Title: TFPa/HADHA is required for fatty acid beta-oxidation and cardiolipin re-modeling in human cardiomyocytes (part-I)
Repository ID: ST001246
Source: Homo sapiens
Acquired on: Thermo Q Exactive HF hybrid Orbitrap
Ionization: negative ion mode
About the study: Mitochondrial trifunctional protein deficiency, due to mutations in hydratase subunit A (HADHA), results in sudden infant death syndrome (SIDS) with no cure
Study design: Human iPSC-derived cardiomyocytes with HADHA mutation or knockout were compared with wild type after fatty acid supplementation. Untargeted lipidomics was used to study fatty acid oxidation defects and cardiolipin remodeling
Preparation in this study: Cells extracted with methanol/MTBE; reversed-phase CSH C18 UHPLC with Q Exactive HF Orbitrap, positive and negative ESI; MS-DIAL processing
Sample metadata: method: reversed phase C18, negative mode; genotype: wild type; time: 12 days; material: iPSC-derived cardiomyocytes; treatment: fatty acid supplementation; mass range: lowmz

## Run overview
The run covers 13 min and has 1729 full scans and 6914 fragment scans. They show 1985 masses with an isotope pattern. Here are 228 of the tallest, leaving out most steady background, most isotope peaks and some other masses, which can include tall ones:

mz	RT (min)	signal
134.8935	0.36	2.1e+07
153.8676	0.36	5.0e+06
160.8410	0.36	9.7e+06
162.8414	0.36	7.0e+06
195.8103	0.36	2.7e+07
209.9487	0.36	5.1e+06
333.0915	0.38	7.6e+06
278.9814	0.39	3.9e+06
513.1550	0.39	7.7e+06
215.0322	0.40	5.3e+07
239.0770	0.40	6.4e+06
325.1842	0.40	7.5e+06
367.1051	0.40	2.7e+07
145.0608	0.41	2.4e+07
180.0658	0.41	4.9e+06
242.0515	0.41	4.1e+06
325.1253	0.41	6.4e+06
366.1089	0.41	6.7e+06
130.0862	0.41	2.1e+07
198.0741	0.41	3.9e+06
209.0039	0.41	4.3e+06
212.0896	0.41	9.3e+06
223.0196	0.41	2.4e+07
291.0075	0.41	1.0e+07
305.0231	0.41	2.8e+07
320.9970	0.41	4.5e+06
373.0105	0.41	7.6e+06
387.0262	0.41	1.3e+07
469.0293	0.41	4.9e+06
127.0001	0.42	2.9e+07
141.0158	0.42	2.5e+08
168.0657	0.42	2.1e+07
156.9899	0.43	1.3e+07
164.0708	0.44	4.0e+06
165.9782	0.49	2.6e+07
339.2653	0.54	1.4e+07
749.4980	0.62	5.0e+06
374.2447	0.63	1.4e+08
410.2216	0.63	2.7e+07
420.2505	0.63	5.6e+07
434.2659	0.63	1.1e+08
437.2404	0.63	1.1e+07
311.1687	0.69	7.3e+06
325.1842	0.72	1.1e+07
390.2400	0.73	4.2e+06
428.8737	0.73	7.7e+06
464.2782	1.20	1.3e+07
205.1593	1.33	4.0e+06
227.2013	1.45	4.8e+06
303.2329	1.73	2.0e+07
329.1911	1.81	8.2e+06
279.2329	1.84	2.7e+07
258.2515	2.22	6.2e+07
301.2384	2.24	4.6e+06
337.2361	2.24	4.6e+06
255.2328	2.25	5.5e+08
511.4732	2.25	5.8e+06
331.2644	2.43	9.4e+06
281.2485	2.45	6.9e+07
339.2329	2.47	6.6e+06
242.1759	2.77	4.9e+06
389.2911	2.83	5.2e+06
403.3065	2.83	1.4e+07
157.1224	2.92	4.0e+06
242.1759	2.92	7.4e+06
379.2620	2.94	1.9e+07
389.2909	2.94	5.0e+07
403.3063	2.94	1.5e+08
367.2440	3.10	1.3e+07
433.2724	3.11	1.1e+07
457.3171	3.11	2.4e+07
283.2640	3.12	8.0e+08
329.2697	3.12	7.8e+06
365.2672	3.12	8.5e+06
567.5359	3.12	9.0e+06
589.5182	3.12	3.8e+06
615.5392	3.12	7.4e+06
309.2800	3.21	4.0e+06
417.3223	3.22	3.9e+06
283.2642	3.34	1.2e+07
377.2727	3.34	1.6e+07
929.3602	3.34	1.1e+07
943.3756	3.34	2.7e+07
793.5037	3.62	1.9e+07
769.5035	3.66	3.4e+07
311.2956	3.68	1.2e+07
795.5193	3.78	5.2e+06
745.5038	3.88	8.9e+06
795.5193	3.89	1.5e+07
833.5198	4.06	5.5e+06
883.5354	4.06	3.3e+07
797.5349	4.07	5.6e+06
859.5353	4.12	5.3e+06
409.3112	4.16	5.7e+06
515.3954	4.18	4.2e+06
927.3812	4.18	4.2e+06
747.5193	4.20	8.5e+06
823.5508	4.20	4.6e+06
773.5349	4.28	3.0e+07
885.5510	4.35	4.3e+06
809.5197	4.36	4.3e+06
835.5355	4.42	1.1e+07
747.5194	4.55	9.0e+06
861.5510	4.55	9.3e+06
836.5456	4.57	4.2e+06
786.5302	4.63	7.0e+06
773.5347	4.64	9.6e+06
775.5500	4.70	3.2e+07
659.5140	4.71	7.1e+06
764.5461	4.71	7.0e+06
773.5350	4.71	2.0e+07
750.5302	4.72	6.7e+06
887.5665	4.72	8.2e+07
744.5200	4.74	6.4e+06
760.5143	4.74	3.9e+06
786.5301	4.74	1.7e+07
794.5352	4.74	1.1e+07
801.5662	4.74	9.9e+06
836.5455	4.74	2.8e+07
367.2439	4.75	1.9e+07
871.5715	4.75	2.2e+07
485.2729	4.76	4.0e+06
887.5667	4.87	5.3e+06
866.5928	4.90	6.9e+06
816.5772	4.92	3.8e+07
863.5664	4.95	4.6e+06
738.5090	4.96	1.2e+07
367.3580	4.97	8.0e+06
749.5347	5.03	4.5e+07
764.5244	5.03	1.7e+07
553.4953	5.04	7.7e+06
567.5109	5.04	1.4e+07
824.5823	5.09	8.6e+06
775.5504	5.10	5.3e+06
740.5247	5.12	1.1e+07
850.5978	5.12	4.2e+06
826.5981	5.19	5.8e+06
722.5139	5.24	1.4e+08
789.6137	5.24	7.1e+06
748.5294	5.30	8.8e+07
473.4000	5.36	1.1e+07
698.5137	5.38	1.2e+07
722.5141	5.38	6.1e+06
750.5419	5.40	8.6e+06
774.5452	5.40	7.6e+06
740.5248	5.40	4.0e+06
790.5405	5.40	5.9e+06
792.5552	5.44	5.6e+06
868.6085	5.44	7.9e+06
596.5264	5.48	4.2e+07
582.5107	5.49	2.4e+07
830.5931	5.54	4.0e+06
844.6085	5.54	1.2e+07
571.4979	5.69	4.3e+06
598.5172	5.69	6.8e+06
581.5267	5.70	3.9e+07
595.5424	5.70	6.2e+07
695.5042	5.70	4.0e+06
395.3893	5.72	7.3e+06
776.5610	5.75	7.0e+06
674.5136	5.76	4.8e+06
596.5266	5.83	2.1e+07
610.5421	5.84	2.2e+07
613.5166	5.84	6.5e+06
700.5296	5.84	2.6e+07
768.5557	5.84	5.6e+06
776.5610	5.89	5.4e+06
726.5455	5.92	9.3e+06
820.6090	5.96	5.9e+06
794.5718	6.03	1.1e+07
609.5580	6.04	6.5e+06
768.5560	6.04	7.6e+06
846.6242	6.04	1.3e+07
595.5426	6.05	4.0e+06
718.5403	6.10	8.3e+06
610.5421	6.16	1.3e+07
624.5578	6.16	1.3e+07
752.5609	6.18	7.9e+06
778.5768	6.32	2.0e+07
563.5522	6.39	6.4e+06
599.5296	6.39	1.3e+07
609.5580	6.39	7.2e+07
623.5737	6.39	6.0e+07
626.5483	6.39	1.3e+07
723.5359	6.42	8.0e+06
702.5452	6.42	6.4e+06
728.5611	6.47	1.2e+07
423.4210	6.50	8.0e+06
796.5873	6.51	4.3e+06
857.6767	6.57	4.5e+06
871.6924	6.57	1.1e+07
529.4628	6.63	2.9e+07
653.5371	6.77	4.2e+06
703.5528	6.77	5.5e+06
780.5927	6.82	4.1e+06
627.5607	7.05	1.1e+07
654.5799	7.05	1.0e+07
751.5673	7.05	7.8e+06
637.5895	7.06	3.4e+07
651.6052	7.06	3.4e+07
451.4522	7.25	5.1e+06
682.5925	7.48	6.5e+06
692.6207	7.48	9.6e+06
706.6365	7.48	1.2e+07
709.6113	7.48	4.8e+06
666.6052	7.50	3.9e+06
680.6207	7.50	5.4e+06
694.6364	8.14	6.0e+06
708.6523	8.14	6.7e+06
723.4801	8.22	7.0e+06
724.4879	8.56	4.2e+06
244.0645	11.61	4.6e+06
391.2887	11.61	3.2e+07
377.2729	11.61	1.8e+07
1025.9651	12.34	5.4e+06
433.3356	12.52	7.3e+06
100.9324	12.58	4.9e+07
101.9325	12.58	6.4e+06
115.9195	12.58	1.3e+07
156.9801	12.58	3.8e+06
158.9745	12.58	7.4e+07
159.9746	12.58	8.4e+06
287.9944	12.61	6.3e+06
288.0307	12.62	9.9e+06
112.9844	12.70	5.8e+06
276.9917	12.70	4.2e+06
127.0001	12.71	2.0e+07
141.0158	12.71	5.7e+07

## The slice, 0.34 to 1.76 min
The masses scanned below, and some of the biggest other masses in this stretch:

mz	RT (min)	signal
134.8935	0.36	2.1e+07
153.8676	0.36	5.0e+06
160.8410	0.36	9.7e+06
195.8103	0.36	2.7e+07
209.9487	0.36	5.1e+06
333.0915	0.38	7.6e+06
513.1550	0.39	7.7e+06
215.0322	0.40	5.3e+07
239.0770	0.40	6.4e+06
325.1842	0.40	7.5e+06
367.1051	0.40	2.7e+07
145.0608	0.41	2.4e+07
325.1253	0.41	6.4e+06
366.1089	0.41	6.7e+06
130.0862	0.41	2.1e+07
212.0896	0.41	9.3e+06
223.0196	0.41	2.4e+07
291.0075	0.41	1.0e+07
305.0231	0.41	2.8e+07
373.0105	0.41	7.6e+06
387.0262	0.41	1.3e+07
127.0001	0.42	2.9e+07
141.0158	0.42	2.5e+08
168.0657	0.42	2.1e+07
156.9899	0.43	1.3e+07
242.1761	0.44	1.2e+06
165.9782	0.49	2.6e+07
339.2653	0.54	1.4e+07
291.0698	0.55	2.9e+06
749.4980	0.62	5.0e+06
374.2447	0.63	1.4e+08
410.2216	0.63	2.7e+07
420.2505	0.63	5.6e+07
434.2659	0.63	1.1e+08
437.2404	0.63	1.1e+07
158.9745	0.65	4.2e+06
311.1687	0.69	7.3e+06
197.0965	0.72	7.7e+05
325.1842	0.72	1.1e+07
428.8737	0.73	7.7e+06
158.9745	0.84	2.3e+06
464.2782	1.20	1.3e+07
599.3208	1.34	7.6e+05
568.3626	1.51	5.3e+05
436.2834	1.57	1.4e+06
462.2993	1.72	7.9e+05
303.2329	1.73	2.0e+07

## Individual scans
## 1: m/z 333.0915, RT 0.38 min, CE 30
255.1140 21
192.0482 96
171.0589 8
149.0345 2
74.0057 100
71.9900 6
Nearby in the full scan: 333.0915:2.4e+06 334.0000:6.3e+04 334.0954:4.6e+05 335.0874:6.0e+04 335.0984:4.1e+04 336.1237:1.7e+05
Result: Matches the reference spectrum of Penicillin G. Formula C16H18N2O4S, ion [M-H]-, structure CC1(C)SC2C(NC(=O)Cc3ccccc3)C(=O)N2C1C(=O)O.
Annotated peaks: 171.0589 C7H11N2OS-; 192.0482 C10H10NOS-; 255.1140 C15H15N2O2- (loss of CH2O2S)

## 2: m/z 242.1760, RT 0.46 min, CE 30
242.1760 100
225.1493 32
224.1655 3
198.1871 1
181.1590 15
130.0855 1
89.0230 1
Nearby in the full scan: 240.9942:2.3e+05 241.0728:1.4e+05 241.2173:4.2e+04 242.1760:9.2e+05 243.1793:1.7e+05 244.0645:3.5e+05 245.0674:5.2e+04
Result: Ion C13H24NO3-, likely [M-H]- of C13H25NO3; structure open.
Chance of each structure for C13H25NO3 [M-H]-: 13-amino-13-oxotridecanoic acid, NC(=O)CCCCCCCCCCCC(=O)O (in silico): 0.17; other: 0.83
Annotated peaks: 181.1590 C12H21O- (loss of CH3NO2); 224.1655 C13H22NO2- (loss of H2O); 225.1493 C13H21O3- (loss of NH3); 242.1760 precursor

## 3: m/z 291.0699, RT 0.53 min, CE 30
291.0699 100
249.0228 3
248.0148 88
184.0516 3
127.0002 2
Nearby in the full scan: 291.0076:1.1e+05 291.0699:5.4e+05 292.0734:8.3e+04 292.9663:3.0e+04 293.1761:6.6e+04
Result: [M-H]- of C15H16O4S; a weak lead is 4-((4-Isopropoxyphenyl)sulfonyl)phenol, CC(C)Oc1ccc(S(=O)(=O)c2ccc(O)cc2)cc1 or something close to it.
Chance of each structure for C15H16O4S [M-H]-: 4-((4-Isopropoxyphenyl)sulfonyl)phenol, CC(C)Oc1ccc(S(=O)(=O)c2ccc(O)cc2)cc1: 0.22; other: 0.78
Annotated peaks: 248.0148 C12H8O4S-•; 291.0699 precursor

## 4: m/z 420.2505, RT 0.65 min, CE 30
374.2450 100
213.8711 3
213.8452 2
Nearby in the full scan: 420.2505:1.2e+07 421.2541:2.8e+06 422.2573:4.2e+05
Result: Ion formula probably C22H34N3O5-. This scan alone may not settle the call.
Annotated peaks: 374.2450 C21H32N3O3- (loss of CH2O2)

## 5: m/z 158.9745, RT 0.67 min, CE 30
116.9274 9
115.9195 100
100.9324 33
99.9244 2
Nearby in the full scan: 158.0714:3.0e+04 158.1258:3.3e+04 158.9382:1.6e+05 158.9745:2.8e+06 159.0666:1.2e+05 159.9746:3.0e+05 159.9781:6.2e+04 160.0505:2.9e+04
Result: Reads as inorganic or metal-containing ion.

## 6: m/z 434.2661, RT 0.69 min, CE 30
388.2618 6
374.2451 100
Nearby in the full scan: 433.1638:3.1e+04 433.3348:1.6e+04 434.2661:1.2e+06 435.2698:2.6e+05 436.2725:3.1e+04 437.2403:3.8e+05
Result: Appears at about the same time as scan 4, and the two masses fit one molecule, C21H33N3O3, as [M+HCOO]- there and [M+CH3COO]- here. Without that clue: Ranked ion formulas (unconfirmed): C23H36N3O5-, score 0.43. Losses from the precursor: C2H4O2 to 374.2451.

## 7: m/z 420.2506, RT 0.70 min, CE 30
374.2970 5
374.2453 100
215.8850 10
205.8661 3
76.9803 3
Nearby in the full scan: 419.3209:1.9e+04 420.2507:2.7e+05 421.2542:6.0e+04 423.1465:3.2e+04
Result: Ion formula probably C22H34N3O5-. This scan alone may not settle the call.
Annotated peaks: 374.2453 C21H32N3O3- (loss of CH2O2)

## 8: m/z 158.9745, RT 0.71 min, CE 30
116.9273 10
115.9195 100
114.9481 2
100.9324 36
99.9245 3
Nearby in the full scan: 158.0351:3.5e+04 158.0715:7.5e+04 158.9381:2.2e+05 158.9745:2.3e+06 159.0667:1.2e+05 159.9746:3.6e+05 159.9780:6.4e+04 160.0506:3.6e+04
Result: Reads as inorganic or metal-containing ion.

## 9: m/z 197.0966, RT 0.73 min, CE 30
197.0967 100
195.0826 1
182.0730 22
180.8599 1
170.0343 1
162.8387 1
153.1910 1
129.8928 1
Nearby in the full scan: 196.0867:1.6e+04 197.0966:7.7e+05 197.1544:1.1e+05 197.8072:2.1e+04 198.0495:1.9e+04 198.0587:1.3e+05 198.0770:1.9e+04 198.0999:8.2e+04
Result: Ranked ion formulas (unconfirmed): C6H17N2O3S-, score 0.11.

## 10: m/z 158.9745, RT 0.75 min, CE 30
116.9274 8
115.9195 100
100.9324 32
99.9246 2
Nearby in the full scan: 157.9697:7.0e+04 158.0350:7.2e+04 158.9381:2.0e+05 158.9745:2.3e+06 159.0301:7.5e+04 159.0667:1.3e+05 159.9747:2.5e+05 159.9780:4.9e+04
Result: Reads as inorganic or metal-containing ion.

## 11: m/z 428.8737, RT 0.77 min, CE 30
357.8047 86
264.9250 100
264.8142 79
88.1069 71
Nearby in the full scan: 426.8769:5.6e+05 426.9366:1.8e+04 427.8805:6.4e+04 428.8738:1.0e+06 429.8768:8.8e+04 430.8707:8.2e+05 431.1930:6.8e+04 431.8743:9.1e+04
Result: Reads as inorganic or metal-containing ion.

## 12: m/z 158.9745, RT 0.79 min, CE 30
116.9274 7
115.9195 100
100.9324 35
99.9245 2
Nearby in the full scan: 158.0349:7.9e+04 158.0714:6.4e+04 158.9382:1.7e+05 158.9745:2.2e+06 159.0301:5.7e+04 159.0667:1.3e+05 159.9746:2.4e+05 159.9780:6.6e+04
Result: Reads as inorganic or metal-containing ion.

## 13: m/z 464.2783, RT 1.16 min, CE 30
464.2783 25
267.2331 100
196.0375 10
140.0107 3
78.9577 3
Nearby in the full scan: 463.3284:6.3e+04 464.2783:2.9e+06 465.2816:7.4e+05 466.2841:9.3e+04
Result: Lipid: LPE 17:1 (C22H44NO7P, [M-H]-).
Annotated peaks: 196.0375 C5H11NO5P-; 267.2331 C17H31O2-; 464.2783 precursor

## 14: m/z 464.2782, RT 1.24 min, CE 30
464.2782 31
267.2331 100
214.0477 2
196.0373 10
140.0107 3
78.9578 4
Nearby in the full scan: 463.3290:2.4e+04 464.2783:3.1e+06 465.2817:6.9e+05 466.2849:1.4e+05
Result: Level 3: LPE 17:1 | C22H44NO7P | [M-H]-.
Annotated peaks: 196.0373 C5H11NO5P-; 267.2331 C17H31O2-; 464.2782 precursor

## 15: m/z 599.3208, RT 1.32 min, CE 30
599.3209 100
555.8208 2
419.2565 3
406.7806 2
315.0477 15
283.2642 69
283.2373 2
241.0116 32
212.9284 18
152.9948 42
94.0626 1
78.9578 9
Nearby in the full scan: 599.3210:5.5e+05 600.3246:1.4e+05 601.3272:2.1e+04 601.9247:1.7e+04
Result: LPI 18:0, C27H53O12P, [M-H]-; lysophosphatidylinositol by its class-specific fragments. Branching and the place of the chain on the backbone are not determined.
Annotated peaks: 152.9948 C3H6O5P-; 241.0116 C6H10O8P-; 283.2642 C18H35O2-; 315.0477 C9H16O10P-; 599.3209 precursor

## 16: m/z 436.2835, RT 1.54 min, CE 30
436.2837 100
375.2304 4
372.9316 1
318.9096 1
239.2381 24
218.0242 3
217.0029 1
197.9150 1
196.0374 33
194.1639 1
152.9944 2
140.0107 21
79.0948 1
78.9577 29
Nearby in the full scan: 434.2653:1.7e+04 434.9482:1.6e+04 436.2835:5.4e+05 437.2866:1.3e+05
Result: Ion formula C21H43NO6P-; adduct and structure open.
Annotated peaks: 196.0374 C5H11NO5P-; 239.2381 C16H31O-; 375.2304 C19H36O5P- (loss of C2H7NO); 436.2837 precursor

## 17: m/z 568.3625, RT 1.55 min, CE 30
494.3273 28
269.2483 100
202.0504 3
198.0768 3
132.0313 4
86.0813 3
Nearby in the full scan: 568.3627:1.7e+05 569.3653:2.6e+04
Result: Ion formula C27H55NO9P-; adduct and structure open.
Annotated peaks: 269.2483 C17H33O2-

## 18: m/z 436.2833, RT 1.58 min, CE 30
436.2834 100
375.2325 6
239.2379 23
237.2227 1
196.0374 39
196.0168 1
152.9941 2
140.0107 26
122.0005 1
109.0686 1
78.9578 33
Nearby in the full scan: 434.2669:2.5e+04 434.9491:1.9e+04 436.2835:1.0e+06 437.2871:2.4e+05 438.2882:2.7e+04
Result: Ion formula C21H43NO6P-; adduct and structure open.

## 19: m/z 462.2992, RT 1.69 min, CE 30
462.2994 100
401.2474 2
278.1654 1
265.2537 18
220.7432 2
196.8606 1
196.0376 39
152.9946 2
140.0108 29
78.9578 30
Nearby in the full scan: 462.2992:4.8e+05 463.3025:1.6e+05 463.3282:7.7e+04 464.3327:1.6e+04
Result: Ion formula C23H45NO6P-; adduct and structure open.
Annotated peaks: 140.0108 C2H7NO4P-; 196.0376 C5H11NO5P-; 265.2537 C18H33O-; 462.2994 precursor

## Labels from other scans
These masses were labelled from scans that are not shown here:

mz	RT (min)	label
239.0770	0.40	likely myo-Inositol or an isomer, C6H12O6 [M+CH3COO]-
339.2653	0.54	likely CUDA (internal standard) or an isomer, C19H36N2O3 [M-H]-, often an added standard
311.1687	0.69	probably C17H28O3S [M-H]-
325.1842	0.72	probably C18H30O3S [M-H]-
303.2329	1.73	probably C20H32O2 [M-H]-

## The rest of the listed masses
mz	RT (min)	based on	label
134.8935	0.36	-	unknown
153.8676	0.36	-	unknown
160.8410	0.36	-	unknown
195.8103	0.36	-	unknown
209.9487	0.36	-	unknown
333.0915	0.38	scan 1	putatively Penicillin G, C16H18N2O4S [M-H]-
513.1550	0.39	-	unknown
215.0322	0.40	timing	probably [M+Cl]- of the molecule that gives 239.0770 (likely myo-Inositol or an isomer)
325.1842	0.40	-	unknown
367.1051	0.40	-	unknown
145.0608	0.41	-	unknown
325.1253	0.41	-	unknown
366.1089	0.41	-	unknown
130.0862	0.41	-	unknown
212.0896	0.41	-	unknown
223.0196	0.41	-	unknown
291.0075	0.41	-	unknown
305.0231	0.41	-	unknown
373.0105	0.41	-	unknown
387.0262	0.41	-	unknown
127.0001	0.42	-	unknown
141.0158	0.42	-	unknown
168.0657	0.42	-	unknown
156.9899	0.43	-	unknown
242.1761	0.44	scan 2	probably C13H25NO3 [M-H]-
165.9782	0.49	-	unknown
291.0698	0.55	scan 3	tentatively 4-((4-Isopropoxyphenyl)sulfonyl)phenol or an isomer, C15H16O4S [M-H]-, usually a lab contaminant
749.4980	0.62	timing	probably [2M-H]- of the molecule that gives 420.2505 (tentatively C21H33N3O3)
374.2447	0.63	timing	probably [M-H]- of the molecule that gives 420.2505 (tentatively C21H33N3O3)
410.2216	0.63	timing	probably [M+Cl]- of the molecule that gives 420.2505 (tentatively C21H33N3O3)
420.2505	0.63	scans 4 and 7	tentatively C22H34N3O5-, which with 374.2447, 434.2659, 410.2216, 437.2404 and 749.4980 fits [M+HCOO]- of C21H33N3O3
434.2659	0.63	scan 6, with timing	probably [M+CH3COO]- of the molecule that gives 420.2505 (tentatively C21H33N3O3)
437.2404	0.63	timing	probably [M+NO3]- of the molecule that gives 420.2505 (tentatively C21H33N3O3)
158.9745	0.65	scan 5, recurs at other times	probably an inorganic or metal-containing ion (perhaps background, or a peak's tail)
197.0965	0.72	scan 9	unknown
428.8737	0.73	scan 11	probably an inorganic or metal-containing ion
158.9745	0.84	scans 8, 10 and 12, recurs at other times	probably an inorganic or metal-containing ion (perhaps background, or a peak's tail)
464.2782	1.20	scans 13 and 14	LPE 17:1, C22H44NO7P [M-H]-
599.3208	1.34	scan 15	LPI 18:0, C27H53O12P [M-H]-
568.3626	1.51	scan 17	C27H55NO9P-
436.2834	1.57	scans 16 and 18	C21H43NO6P-
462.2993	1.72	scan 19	C23H45NO6P-

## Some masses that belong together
- At 0.40 min, 2 masses probably come from one molecule, likely myo-Inositol or an isomer (C6H12O6): 239.0770 [M+CH3COO]- and 215.0322 [M+Cl]-.
- At 0.63 min, 6 masses probably come from one molecule, C21H33N3O3: 420.2505 [M+HCOO]-, 374.2447 [M-H]-, 434.2659 [M+CH3COO]-, 410.2216 [M+Cl]-, 437.2404 [M+NO3]- and 749.4980 [2M-H]-.